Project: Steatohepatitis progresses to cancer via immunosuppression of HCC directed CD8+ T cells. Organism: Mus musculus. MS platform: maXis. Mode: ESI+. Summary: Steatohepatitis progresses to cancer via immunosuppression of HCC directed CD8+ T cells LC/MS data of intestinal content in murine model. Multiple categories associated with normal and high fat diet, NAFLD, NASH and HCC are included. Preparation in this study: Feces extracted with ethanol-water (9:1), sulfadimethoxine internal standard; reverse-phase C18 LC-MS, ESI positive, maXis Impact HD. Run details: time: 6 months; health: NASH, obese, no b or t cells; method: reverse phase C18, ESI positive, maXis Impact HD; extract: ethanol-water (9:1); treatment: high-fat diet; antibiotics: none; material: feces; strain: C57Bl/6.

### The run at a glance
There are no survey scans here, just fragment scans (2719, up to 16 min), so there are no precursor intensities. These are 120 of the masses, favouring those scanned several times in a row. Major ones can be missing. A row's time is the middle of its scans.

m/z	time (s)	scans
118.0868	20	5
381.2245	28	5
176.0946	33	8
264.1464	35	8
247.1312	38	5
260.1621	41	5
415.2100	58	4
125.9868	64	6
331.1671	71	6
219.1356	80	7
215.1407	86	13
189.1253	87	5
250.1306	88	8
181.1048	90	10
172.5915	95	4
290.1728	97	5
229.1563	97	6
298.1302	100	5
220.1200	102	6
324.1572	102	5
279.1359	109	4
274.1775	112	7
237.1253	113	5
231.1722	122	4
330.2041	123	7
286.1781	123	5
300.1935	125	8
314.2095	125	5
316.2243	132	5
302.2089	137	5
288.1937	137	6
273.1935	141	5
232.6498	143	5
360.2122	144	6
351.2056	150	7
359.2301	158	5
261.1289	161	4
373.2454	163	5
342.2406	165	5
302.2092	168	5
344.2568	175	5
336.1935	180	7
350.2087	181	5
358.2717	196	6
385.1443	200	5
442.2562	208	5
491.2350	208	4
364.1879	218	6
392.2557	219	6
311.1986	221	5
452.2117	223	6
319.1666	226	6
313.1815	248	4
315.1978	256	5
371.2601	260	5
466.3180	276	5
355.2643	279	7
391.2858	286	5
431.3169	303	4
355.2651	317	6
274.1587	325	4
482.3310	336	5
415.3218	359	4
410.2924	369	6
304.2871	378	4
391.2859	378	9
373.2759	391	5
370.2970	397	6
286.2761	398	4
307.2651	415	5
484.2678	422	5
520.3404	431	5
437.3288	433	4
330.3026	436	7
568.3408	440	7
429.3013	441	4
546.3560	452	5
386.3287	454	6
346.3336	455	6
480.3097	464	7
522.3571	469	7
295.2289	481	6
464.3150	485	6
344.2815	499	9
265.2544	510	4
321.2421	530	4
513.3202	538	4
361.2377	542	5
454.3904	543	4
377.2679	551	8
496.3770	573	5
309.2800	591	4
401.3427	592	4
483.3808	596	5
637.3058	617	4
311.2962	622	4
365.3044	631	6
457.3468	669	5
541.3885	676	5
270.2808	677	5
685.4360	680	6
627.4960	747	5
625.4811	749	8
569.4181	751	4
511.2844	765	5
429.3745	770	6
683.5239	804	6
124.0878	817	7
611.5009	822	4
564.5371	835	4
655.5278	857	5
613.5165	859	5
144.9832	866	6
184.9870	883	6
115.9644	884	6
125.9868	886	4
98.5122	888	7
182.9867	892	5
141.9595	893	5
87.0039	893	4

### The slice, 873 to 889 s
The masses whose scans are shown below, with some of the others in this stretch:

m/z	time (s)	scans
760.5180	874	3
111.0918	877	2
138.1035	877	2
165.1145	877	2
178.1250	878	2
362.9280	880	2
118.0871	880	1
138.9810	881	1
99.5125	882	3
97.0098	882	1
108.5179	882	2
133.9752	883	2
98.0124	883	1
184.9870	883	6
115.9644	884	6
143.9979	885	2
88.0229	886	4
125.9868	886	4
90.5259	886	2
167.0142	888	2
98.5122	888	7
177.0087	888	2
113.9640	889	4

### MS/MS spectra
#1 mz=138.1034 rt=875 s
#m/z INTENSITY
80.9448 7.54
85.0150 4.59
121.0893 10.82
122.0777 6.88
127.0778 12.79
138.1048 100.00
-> Tentative composition C7H12N3+.

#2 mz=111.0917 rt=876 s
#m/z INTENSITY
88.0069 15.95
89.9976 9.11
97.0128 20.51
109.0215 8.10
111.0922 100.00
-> Tentative composition C6H11N2+. A better scan would help confirm this.

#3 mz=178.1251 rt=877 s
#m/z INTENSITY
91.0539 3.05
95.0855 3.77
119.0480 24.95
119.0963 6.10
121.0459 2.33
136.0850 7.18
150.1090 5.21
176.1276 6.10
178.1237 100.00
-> Tentative composition C11H16NO+. Confidence 0.51.
Peak assignments: m/z 91.0539 C7H7+ (C4H9NO lost) | m/z 95.0855 C7H11+ (C4H5NO lost) | m/z 119.0480 C8H7O+ (C3H9N lost) | m/z 178.1237 C11H16NO+ precursor

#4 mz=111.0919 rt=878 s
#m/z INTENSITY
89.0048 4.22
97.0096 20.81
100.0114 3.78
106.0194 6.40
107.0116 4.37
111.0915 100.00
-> Tentative composition C6H11N2+. A better scan would help confirm this.

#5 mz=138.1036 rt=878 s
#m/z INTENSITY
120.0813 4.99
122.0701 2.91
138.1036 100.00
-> Tentative composition C7H12N3+. A better scan would help confirm this.

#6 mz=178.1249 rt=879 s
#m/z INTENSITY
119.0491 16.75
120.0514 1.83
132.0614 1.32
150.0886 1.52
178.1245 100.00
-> Tentative composition C11H16NO+. Confidence 0.56.
Peak assignments: m/z 119.0491 C8H7O+ (C3H9N lost) | m/z 178.1245 C11H16NO+ precursor

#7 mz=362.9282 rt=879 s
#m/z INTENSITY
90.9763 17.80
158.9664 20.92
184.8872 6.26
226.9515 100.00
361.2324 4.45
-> Likely salt cluster ion. Confidence 0.80.

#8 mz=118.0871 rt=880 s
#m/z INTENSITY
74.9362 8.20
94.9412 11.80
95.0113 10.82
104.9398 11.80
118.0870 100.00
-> Tentative composition C5H12NO2+.

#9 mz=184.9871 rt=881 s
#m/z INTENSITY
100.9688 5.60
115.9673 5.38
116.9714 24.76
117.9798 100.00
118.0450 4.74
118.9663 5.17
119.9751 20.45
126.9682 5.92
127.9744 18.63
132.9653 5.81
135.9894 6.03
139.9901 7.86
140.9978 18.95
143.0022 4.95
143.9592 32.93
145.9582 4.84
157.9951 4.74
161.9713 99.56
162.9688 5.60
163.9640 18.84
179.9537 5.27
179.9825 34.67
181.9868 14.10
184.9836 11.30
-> Likely inorganic or metal-containing ion. Confidence 0.80.

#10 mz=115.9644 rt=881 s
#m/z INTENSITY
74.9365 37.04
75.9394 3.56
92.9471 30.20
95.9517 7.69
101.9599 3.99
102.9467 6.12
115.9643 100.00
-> Likely inorganic or metal-containing ion. A better scan would help confirm this. Confidence 0.76.

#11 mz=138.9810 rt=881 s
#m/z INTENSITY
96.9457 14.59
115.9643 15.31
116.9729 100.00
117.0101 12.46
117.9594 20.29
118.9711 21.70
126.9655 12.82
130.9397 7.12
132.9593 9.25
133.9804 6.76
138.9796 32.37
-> Likely inorganic or metal-containing ion. Confidence 0.80.

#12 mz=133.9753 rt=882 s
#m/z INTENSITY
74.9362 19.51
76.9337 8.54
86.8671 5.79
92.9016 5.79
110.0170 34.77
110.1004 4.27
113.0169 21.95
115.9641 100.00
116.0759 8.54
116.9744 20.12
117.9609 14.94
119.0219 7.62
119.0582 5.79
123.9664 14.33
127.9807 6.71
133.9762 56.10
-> Likely inorganic or metal-containing ion. Confidence 0.80.

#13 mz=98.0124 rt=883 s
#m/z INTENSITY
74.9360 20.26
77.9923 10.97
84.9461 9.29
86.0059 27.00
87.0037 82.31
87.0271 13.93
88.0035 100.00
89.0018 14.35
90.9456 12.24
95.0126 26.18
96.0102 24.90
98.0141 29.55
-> Tentative composition C2H3F2O2+. What was isolated is the M+1 isotope of that ion.

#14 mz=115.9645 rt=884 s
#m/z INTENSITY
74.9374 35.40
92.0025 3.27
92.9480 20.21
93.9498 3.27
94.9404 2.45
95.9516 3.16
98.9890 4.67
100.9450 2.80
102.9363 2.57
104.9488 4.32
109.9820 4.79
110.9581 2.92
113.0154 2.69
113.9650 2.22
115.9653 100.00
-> Likely inorganic or metal-containing ion. Confidence 0.80.

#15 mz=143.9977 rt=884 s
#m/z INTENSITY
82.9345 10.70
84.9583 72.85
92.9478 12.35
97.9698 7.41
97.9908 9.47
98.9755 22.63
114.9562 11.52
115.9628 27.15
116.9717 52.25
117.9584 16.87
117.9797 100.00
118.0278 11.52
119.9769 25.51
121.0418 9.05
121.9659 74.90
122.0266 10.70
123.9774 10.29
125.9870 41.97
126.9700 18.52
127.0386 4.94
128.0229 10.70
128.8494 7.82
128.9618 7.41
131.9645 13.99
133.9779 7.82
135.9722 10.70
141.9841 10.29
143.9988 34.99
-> Likely inorganic or metal-containing ion. Confidence 0.80.

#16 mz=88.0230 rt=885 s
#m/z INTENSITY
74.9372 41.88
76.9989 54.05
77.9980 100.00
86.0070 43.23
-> Composition C3H6NS+; not identified further. A better scan would help confirm this.

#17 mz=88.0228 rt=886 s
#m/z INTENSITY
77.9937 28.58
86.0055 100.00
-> Composition C3H6NS+; not identified further. A better scan would help confirm this.

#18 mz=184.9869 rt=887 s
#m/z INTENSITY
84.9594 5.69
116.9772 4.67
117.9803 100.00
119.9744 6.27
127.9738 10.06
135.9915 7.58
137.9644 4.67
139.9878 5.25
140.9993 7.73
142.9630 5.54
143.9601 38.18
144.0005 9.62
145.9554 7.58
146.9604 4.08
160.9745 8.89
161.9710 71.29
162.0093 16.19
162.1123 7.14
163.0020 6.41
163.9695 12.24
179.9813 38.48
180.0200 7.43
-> Likely inorganic or metal-containing ion. Confidence 0.80.

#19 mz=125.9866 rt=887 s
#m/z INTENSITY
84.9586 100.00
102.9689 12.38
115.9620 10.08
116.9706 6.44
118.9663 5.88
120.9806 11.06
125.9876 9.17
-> Likely inorganic or metal-containing ion. Confidence 0.80.

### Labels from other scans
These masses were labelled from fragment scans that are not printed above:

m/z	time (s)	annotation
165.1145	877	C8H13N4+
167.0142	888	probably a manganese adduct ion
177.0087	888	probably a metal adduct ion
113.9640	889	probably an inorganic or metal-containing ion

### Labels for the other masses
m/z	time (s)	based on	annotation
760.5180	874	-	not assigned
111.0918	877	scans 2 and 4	tentatively C6H11N2+
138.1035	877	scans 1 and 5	tentatively C7H12N3+
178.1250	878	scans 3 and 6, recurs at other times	tentatively C11H16NO+ (perhaps background, or a peak's tail)
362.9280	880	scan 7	probably a salt cluster ion
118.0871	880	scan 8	tentatively C5H12NO2+
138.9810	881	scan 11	probably an inorganic or metal-containing ion
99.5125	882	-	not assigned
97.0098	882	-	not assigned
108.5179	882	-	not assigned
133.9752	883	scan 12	probably an inorganic or metal-containing ion
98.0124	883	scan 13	perhaps an isotope peak of C2H3F2O2+
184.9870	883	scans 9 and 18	probably an inorganic or metal-containing ion
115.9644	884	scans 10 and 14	probably an inorganic or metal-containing ion
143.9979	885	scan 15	probably an inorganic or metal-containing ion
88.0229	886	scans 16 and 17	probably C3H6NS+
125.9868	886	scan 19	probably an inorganic or metal-containing ion
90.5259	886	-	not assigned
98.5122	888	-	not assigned